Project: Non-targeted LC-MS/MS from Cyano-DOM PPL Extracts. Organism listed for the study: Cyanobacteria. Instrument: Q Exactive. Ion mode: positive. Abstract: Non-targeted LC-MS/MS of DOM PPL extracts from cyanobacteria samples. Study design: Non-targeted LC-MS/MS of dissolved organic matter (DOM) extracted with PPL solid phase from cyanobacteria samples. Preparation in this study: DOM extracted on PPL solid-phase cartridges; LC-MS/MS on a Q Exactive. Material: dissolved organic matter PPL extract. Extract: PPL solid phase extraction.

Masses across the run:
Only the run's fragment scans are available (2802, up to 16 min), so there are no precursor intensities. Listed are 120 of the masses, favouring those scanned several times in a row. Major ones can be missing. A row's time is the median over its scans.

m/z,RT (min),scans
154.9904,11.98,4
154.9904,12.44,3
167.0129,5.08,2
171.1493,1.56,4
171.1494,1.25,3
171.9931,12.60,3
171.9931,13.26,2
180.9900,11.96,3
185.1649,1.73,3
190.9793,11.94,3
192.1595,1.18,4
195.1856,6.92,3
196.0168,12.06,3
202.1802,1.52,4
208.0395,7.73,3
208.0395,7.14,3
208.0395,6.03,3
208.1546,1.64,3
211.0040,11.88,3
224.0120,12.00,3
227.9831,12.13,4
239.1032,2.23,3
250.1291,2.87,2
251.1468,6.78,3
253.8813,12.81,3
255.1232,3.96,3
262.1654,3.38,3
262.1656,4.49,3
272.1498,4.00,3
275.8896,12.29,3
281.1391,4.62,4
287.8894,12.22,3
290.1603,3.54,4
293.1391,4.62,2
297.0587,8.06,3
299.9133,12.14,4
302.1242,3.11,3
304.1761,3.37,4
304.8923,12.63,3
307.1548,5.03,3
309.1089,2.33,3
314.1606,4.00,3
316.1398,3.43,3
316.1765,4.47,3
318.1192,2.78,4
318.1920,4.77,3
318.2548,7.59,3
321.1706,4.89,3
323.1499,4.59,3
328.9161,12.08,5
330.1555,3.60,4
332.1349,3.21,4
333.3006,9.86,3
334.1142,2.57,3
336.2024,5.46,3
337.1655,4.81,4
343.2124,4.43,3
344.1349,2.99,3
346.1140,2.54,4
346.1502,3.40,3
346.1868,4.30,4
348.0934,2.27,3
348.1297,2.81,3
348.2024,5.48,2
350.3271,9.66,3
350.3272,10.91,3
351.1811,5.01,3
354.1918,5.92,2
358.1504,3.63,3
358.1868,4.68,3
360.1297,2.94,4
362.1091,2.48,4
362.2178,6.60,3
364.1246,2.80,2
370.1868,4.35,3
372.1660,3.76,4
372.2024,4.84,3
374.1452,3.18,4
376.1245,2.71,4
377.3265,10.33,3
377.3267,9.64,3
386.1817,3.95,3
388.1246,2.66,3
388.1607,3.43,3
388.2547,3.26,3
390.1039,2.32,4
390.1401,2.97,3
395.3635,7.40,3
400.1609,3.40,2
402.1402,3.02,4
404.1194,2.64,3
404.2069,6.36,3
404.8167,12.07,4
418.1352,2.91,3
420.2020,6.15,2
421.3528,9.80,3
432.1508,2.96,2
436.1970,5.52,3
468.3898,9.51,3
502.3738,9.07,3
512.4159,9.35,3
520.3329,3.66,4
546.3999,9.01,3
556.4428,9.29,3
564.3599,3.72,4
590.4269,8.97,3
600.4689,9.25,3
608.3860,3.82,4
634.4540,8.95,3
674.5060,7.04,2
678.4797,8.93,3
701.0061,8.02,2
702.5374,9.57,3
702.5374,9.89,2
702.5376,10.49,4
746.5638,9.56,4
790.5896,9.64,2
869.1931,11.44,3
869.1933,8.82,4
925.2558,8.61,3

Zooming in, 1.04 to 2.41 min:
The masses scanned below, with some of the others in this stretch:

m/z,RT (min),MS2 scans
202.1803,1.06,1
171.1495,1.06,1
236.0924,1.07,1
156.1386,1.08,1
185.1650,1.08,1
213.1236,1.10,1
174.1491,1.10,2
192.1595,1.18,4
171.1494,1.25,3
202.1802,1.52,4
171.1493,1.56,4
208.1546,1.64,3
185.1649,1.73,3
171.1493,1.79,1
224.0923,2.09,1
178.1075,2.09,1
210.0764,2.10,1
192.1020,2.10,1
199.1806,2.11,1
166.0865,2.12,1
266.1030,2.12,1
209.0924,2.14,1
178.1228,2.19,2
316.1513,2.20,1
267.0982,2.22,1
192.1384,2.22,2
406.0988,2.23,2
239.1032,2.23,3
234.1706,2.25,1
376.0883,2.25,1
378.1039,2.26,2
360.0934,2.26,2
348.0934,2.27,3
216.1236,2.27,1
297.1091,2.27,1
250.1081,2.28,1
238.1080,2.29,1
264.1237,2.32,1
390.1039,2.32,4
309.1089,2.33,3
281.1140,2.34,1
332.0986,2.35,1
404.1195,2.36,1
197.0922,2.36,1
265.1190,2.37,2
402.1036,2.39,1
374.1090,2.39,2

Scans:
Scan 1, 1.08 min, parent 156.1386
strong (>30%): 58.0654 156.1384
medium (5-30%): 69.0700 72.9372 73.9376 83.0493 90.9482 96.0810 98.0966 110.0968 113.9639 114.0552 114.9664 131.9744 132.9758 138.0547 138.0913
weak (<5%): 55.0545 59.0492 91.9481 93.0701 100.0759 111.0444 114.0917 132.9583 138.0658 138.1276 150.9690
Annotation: Ion formula C9H18NO+; adduct and structure open. Possibly formed in the source. Confidence 0.99.
Peak formulas, by exact mass:
m/z 156.1384 C9H18NO+ (precursor)
m/z 138.1276 C9H16N+
m/z 114.0917 C6H12NO+
m/z 110.0968 C7H12N+
m/z 100.0759 C5H10NO+
m/z 98.0966 C6H12N+
m/z 96.0810 C6H10N+
m/z 93.0701 C7H9+
m/z 83.0493 C5H7O+
m/z 69.0700 C5H9+
m/z 59.0492 C3H7O+
m/z 58.0654 C3H8N+
m/z 55.0545 C4H7+

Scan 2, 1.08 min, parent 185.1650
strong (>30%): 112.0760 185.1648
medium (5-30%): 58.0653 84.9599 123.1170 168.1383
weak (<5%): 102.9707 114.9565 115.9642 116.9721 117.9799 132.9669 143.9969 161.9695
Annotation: Ion formula C10H21N2O+; adduct and structure open. Confidence 0.96.
Peak formulas, by exact mass:
m/z 185.1648 C10H21N2O+ (precursor)
m/z 168.1383 C10H18NO+
m/z 123.1170 C9H15+
m/z 112.0760 C6H10NO+
m/z 58.0653 C3H8N+

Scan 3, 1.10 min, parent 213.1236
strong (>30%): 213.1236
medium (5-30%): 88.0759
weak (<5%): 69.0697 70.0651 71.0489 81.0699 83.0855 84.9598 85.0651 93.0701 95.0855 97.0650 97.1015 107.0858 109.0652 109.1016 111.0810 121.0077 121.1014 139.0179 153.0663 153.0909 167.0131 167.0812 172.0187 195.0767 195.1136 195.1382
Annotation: Tentatively Butabarbital, CCC(C)C1(CC)C(=O)N=C(O)NC1=O (C10H16N2O3, [M+H]+). Confidence 0.56.
Candidates for C10H16N2O3 [M+H]+, with the chance of each:
0.56 Butabarbital, CCC(C)C1(CC)C(=O)N=C(O)NC1=O
0.44 not listed
Peak formulas, by exact mass:
m/z 213.1236 C10H17N2O3+ (precursor)
m/z 195.1136 C10H15N2O2+
m/z 167.0812 C8H11N2O2+
m/z 153.0909 C9H13O2+
m/z 153.0663 C7H9N2O2+
m/z 121.1014 C9H13+
m/z 111.0810 C7H11O+
m/z 109.1016 C8H13+
m/z 109.0652 C7H9O+
m/z 107.0858 C8H11+
m/z 97.1015 C7H13+
m/z 97.0650 C6H9O+
m/z 95.0855 C7H11+
m/z 93.0701 C7H9+
m/z 88.0759 C4H10NO+
m/z 85.0651 C5H9O+
m/z 83.0855 C6H11+
m/z 81.0699 C6H9+
m/z 71.0489 C4H7O+
m/z 70.0651 C4H8N+
m/z 69.0697 C5H9+

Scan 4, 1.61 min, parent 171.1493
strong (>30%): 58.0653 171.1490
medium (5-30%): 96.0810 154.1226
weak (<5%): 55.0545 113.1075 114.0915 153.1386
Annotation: C9H19N2O+; most likely C9H18N2O as [M+H]+. No structure assigned. Confidence 0.98.
Candidates for C9H18N2O [M+H]+, with the chance of each:
0.38 CC1(C)CC(=NO)CC(C)(C)N1
0.62 not listed
Peak formulas, by exact mass:
m/z 171.1490 C9H19N2O+ (precursor)
m/z 154.1226 C9H16NO+
m/z 153.1386 C9H17N2+
m/z 114.0915 C6H12NO+
m/z 113.1075 C6H13N2+
m/z 96.0810 C6H10N+
m/z 58.0653 C3H8N+
m/z 55.0545 C4H7+

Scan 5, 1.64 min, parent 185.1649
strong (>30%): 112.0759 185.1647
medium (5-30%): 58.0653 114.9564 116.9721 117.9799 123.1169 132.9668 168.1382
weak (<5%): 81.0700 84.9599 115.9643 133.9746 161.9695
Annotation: Ion formula C10H21N2O+; adduct and structure open. Confidence 0.96.
Peak formulas, by exact mass:
m/z 185.1647 C10H21N2O+ (precursor)
m/z 168.1382 C10H18NO+
m/z 123.1169 C9H15+
m/z 112.0759 C6H10NO+
m/z 81.0700 C6H9+
m/z 58.0653 C3H8N+

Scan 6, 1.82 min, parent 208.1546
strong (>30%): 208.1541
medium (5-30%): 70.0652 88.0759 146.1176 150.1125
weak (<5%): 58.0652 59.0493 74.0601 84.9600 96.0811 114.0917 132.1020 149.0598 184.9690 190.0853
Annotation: Ion formula C9H22NO4+; adduct and structure open. Confidence 1.00.
Candidates for C9H22NO4 [M]+, with the chance of each:
0.19 tris(2-hydroxyethyl)-(2-hydroxypropyl)azanium, CC(O)C[N+](CCO)(CCO)CCO
0.81 not listed
Peak formulas, by exact mass:
m/z 208.1541 C9H22NO4+ (precursor)
m/z 150.1125 C6H16NO3+
m/z 146.1176 C7H16NO2+
m/z 132.1020 C6H14NO2+
m/z 114.0917 C6H12NO+
m/z 96.0811 C6H10N+
m/z 88.0759 C4H10NO+
m/z 74.0601 C3H8NO+
m/z 70.0652 C4H8N+
m/z 59.0493 C3H7O+
m/z 58.0652 C3H8N+

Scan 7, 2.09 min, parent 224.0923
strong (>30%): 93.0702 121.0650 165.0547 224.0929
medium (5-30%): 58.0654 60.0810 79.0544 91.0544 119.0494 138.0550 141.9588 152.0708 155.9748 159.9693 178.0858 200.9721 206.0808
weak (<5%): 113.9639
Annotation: C11H14NO4+; most likely C11H13NO4 as [M+H]+. No structure assigned. Confidence 0.78.
Peak formulas, by exact mass:
m/z 224.0929 C11H14NO4+ (precursor)
m/z 206.0808 C11H12NO3+
m/z 178.0858 C10H12NO2+
m/z 165.0547 C9H9O3+
m/z 152.0708 C8H10NO2+
m/z 138.0550 C7H8NO2+
m/z 121.0650 C8H9O+
m/z 119.0494 C8H7O+
m/z 93.0702 C7H9+
m/z 91.0544 C7H7+
m/z 79.0544 C6H7+
m/z 60.0810 C3H10N+
m/z 58.0654 C3H8N+

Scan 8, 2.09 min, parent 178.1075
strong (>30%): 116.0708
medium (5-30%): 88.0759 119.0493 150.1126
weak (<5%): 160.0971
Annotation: C7H16NO4+; most likely C7H15NO4 as [M+H]+. No structure assigned. Confidence 0.99.
Candidates for C7H15NO4 [M+H]+, with the chance of each:
0.20 O=CN(CCO)CCOCCO (in silico)
0.03 2-[bis(2-hydroxyethyl)amino]ethyl formate, O=COCCN(CCO)CCO
0.77 not listed
Peak formulas, by exact mass:
m/z 160.0971 C7H14NO3+
m/z 150.1126 C6H16NO3+
m/z 116.0708 C5H10NO2+
m/z 88.0759 C4H10NO+

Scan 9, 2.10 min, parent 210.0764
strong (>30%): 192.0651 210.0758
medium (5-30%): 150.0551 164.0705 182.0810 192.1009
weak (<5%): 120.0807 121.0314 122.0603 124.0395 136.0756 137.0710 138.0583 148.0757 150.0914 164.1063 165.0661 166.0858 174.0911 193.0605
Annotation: C10H12NO4+; most likely C10H11NO4 as [M+H]+. No structure assigned. Confidence 0.86.
Peak formulas, by exact mass:
m/z 210.0758 C10H12NO4+ (precursor)
m/z 192.0651 C10H10NO3+
m/z 182.0810 C9H12NO3+
m/z 166.0858 C9H12NO2+
m/z 164.0705 C9H10NO2+
m/z 150.0551 C8H8NO2+
m/z 148.0757 C9H10NO+
m/z 136.0756 C8H10NO+
m/z 124.0395 C6H6NO2+
m/z 122.0603 C7H8NO+
m/z 120.0807 C8H10N+

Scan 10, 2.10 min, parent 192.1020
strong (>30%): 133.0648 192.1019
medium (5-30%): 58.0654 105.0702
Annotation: Ion formula C11H14NO2+; adduct and structure open. Confidence 0.99.
Peak formulas, by exact mass:
m/z 192.1019 C11H14NO2+ (precursor)
m/z 133.0648 C9H9O+
m/z 105.0702 C8H9+
m/z 58.0654 C3H8N+

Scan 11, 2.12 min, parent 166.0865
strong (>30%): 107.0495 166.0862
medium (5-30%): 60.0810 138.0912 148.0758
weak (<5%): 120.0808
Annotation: Ion formula C9H12NO2+; adduct and structure open. Confidence 1.00.
Peak formulas, by exact mass:
m/z 166.0862 C9H12NO2+ (precursor)
m/z 148.0758 C9H10NO+
m/z 138.0912 C8H12NO+
m/z 120.0808 C8H10N+
m/z 107.0495 C7H7O+

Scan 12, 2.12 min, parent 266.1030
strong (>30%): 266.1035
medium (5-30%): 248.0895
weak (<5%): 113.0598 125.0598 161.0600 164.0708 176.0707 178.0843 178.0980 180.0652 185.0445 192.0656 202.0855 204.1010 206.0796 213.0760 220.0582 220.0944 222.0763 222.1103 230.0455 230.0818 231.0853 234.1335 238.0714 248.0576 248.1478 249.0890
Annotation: Ion formula C13H16NO5+; adduct and structure open.

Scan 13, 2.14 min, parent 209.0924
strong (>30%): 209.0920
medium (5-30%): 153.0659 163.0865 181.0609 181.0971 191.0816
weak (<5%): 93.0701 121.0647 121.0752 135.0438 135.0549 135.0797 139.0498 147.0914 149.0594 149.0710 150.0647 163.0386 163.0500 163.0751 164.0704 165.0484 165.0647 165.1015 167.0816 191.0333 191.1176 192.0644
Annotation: C10H13N2O3+; most likely C10H12N2O3 as [M+H]+. No structure assigned. Confidence 0.78.
Peak formulas, by exact mass:
m/z 209.0920 C10H13N2O3+ (precursor)
m/z 192.0644 C10H10NO3+
m/z 191.0816 C10H11N2O2+
m/z 181.0971 C9H13N2O2+
m/z 181.0609 C8H9N2O3+
m/z 167.0816 C8H11N2O2+
m/z 165.1015 C9H13N2O+
m/z 165.0647 C8H9N2O2+
m/z 164.0704 C9H10NO2+
m/z 163.0865 C9H11N2O+
m/z 163.0500 C8H7N2O2+
m/z 163.0386 C9H7O3+
m/z 153.0659 C7H9N2O2+
m/z 149.0710 C8H9N2O+
m/z 149.0594 C9H9O2+
m/z 147.0914 C9H11N2+
m/z 139.0498 C6H7N2O2+
m/z 135.0797 C9H11O+
m/z 135.0549 C7H7N2O+
m/z 135.0438 C8H7O2+
m/z 121.0752 C7H9N2+
m/z 121.0647 C8H9O+
m/z 93.0701 C7H9+

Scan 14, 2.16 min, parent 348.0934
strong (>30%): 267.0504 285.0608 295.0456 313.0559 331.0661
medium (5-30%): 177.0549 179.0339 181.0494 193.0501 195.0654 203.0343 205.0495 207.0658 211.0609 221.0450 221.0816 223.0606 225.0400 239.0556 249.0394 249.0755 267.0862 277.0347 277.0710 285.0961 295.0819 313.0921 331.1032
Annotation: C13H18NO10+; most likely C13H14O10 as [M+NH4]+. No structure assigned. Confidence 0.99. Likely class: Carboxylic acids and derivatives.
Peak formulas, by exact mass:
m/z 331.0661 C13H15O10+
m/z 313.0559 C13H13O9+
m/z 295.0456 C13H11O8+
m/z 285.0608 C12H13O8+
m/z 277.0347 C13H9O7+
m/z 267.0504 C12H11O7+
m/z 249.0394 C12H9O6+
m/z 239.0556 C11H11O6+
m/z 225.0400 C10H9O6+
m/z 223.0606 C11H11O5+
m/z 221.0816 C12H13O4+
m/z 221.0450 C11H9O5+
m/z 211.0609 C10H11O5+
m/z 207.0658 C11H11O4+
m/z 205.0495 C11H9O4+
m/z 203.0343 C11H7O4+
m/z 195.0654 C10H11O4+
m/z 193.0501 C10H9O4+
m/z 181.0494 C9H9O4+
m/z 179.0339 C9H7O4+
m/z 177.0549 C10H9O3+

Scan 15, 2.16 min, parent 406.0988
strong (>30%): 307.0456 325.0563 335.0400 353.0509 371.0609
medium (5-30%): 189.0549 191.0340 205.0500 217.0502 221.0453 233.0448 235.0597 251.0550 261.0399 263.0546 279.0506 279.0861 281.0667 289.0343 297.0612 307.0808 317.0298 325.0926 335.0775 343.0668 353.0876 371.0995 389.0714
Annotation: C15H20NO12+; most likely C15H16O12 as [M+NH4]+. No structure assigned. Confidence 0.99. Likely class: Carboxylic acids and derivatives.
Peak formulas, by exact mass:
m/z 389.0714 C15H17O12+
m/z 371.0609 C15H15O11+
m/z 353.0509 C15H13O10+
m/z 343.0668 C14H15O10+
m/z 335.0400 C15H11O9+
m/z 325.0563 C14H13O9+
m/z 317.0298 C15H9O8+
m/z 307.0456 C14H11O8+
m/z 297.0612 C13H13O8+
m/z 289.0343 C14H9O7+
m/z 281.0667 C13H13O7+
m/z 279.0861 C14H15O6+
m/z 279.0506 C13H11O7+
m/z 263.0546 C13H11O6+
m/z 261.0399 C13H9O6+
m/z 251.0550 C12H11O6+
m/z 235.0597 C12H11O5+
m/z 233.0448 C12H9O5+
m/z 221.0453 C11H9O5+
m/z 217.0502 C12H9O4+
m/z 205.0500 C11H9O4+
m/z 191.0340 C10H7O4+
m/z 189.0549 C11H9O3+

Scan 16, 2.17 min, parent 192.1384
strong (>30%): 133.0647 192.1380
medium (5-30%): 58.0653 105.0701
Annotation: Ion formula C12H18NO+; adduct and structure open. Confidence 0.91.
Peak formulas, by exact mass:
m/z 192.1380 C12H18NO+ (precursor)
m/z 133.0647 C9H9O+
m/z 105.0701 C8H9+
m/z 58.0653 C3H8N+

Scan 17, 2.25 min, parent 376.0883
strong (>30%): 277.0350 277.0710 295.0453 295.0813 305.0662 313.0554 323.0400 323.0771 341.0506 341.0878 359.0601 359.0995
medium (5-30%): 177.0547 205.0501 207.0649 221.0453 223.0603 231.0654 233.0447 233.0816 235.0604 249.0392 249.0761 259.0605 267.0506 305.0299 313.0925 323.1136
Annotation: C14H18NO11+; most likely C14H14O11 as [M+NH4]+. No structure assigned. Confidence 0.99.
Peak formulas, by exact mass:
m/z 359.0601 C14H15O11+
m/z 341.0506 C14H13O10+
m/z 323.0400 C14H11O9+
m/z 313.0554 C13H13O9+
m/z 305.0299 C14H9O8+
m/z 295.0453 C13H11O8+
m/z 277.0350 C13H9O7+
m/z 267.0506 C12H11O7+
m/z 249.0761 C13H13O5+
m/z 249.0392 C12H9O6+
m/z 235.0604 C12H11O5+
m/z 233.0816 C13H13O4+
m/z 233.0447 C12H9O5+
m/z 231.0654 C13H11O4+
m/z 223.0603 C11H11O5+
m/z 221.0453 C11H9O5+
m/z 207.0649 C11H11O4+
m/z 205.0501 C11H9O4+
m/z 177.0547 C10H9O3+

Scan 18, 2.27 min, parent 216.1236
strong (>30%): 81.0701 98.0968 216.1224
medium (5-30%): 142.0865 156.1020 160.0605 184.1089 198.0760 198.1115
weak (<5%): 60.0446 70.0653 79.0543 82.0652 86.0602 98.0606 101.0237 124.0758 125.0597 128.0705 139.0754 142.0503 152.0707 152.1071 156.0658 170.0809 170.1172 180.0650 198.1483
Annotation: C10H18NO4+; most likely C10H17NO4 as [M+H]+. No structure assigned. Confidence 0.91.
Peak formulas, by exact mass:
m/z 216.1224 C10H18NO4+ (precursor)
m/z 198.1115 C10H16NO3+
m/z 170.1172 C9H16NO2+
m/z 170.0809 C8H12NO3+
m/z 160.0605 C6H10NO4+
m/z 156.1020 C8H14NO2+
m/z 156.0658 C7H10NO3+
m/z 152.1071 C9H14NO+
m/z 152.0707 C8H10NO2+
m/z 142.0865 C7H12NO2+
m/z 142.0503 C6H8NO3+
m/z 139.0754 C8H11O2+
m/z 128.0705 C6H10NO2+
m/z 125.0597 C7H9O2+
m/z 124.0758 C7H10NO+
m/z 101.0237 C4H5O3+
m/z 98.0968 C6H12N+
m/z 98.0606 C5H8NO+
m/z 86.0602 C4H8NO+
m/z 82.0652 C5H8N+
m/z 81.0701 C6H9+
m/z 79.0543 C6H7+
m/z 70.0653 C4H8N+
m/z 60.0446 C2H6NO+

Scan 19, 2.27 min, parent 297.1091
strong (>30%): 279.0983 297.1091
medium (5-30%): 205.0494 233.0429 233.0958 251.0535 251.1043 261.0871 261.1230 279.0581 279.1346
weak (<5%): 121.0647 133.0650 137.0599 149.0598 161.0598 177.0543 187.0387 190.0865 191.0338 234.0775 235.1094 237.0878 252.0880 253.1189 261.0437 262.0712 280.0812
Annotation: C13H17N2O6+; most likely C13H16N2O6 as [M+H]+. No structure assigned. Confidence 0.83.
Peak formulas, by exact mass:
m/z 297.1091 C13H17N2O6+ (precursor)
m/z 280.0812 C13H14NO6+
m/z 279.0983 C13H15N2O5+
m/z 262.0712 C13H12NO5+
m/z 261.0871 C13H13N2O4+
m/z 253.1189 C12H17N2O4+
m/z 252.0880 C12H14NO5+
m/z 251.1043 C12H15N2O4+
m/z 251.0535 C12H11O6+
m/z 237.0878 C11H13N2O4+
m/z 235.1094 C12H15N2O3+
m/z 234.0775 C12H12NO4+
m/z 233.0429 C12H9O5+
m/z 205.0494 C11H9O4+
m/z 191.0338 C10H7O4+
m/z 190.0865 C11H12NO2+
m/z 187.0387 C11H7O3+
m/z 177.0543 C10H9O3+
m/z 161.0598 C10H9O2+
m/z 149.0598 C9H9O2+
m/z 137.0599 C8H9O2+
m/z 133.0650 C9H9O+
m/z 121.0647 C8H9O+

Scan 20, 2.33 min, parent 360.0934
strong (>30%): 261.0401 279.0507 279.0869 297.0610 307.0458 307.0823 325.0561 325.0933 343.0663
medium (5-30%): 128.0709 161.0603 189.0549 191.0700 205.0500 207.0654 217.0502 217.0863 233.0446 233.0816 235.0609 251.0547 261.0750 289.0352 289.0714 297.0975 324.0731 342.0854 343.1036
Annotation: C14H18NO10+; most likely C14H14O10 as [M+NH4]+. No structure assigned. Confidence 0.85.
Peak formulas, by exact mass:
m/z 343.0663 C14H15O10+
m/z 325.0561 C14H13O9+
m/z 324.0731 C14H14NO8+
m/z 307.0458 C14H11O8+
m/z 297.0610 C13H13O8+
m/z 289.0352 C14H9O7+
m/z 279.0507 C13H11O7+
m/z 261.0401 C13H9O6+
m/z 251.0547 C12H11O6+
m/z 235.0609 C12H11O5+
m/z 233.0816 C13H13O4+
m/z 233.0446 C12H9O5+
m/z 217.0863 C13H13O3+
m/z 217.0502 C12H9O4+
m/z 207.0654 C11H11O4+
m/z 205.0500 C11H9O4+
m/z 191.0700 C11H11O3+
m/z 189.0549 C11H9O3+
m/z 161.0603 C10H9O2+

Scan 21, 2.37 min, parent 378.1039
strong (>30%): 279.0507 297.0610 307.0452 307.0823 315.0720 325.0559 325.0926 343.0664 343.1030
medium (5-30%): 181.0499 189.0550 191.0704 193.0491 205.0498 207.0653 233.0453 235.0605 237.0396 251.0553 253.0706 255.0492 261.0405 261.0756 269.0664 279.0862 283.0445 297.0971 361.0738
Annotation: C14H20NO11+; most likely C14H16O11 as [M+NH4]+. No structure assigned. Confidence 0.99.
Peak formulas, by exact mass:
m/z 343.0664 C14H15O10+
m/z 325.0559 C14H13O9+
m/z 315.0720 C13H15O9+
m/z 307.0452 C14H11O8+
m/z 297.0610 C13H13O8+
m/z 283.0445 C12H11O8+
m/z 279.0507 C13H11O7+
m/z 269.0664 C12H13O7+
m/z 261.0405 C13H9O6+
m/z 255.0492 C11H11O7+
m/z 253.0706 C12H13O6+
m/z 251.0553 C12H11O6+
m/z 237.0396 C11H9O6+
m/z 235.0605 C12H11O5+
m/z 233.0453 C12H9O5+
m/z 207.0653 C11H11O4+
m/z 205.0498 C11H9O4+
m/z 193.0491 C10H9O4+
m/z 191.0704 C11H11O3+
m/z 189.0550 C11H9O3+
m/z 181.0499 C9H9O4+

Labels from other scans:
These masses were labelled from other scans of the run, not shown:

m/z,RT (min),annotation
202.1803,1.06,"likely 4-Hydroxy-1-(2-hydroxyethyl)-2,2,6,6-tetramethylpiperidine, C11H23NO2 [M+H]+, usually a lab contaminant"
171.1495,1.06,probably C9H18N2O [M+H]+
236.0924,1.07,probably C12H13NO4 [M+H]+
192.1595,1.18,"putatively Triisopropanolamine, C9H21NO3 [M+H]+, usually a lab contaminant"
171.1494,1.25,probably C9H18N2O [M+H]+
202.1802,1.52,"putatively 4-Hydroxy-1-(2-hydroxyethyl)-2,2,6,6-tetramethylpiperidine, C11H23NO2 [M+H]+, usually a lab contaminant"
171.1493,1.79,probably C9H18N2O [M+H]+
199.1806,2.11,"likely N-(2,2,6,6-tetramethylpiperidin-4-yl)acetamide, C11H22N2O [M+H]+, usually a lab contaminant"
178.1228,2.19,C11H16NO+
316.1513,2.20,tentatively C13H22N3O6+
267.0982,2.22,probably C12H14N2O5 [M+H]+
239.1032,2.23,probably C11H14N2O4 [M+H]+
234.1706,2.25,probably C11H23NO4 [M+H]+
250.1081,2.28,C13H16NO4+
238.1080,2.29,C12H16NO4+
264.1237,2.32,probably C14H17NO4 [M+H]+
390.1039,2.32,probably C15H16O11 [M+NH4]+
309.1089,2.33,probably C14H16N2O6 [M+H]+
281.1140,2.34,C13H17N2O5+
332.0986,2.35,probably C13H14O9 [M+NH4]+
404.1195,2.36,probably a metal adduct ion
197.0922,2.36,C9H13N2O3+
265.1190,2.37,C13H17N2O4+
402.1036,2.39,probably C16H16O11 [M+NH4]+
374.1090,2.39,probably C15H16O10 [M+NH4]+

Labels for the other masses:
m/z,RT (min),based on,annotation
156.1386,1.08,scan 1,C9H18NO+
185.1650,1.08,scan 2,C10H21N2O+
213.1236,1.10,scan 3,"tentatively Butabarbital, C10H16N2O3 [M+H]+"
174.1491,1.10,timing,"probably [M+H-H2O]+ of the molecule that gives 192.1595 (putatively Triisopropanolamine), usually a lab contaminant"
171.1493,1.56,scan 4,probably C9H18N2O [M+H]+
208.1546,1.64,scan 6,C9H22NO4+
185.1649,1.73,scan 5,C10H21N2O+
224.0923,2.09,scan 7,probably C11H13NO4 [M+H]+
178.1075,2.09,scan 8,probably C7H15NO4 [M+H]+
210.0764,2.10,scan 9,probably C10H11NO4 [M+H]+
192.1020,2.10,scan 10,C11H14NO2+
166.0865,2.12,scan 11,C9H12NO2+
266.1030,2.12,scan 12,probably C13H16NO5+
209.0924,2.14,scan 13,probably C10H12N2O3 [M+H]+
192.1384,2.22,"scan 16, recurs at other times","C12H18NO+ (perhaps background, or a peak's tail)"
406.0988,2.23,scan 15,probably C15H16O12 [M+NH4]+
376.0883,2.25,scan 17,probably C14H14O11 [M+NH4]+
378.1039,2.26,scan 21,probably C14H16O11 [M+NH4]+
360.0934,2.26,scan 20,probably C14H14O10 [M+NH4]+
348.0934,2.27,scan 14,probably C13H14O10 [M+NH4]+
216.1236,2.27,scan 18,probably C10H17NO4 [M+H]+
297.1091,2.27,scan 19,probably C13H16N2O6 [M+H]+

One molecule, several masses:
- At 1.18 min, 2 masses probably come from one molecule, putatively Triisopropanolamine (C9H21NO3), usually a lab contaminant: 192.1595 [M+H]+ and 174.1491 [M+H-H2O]+.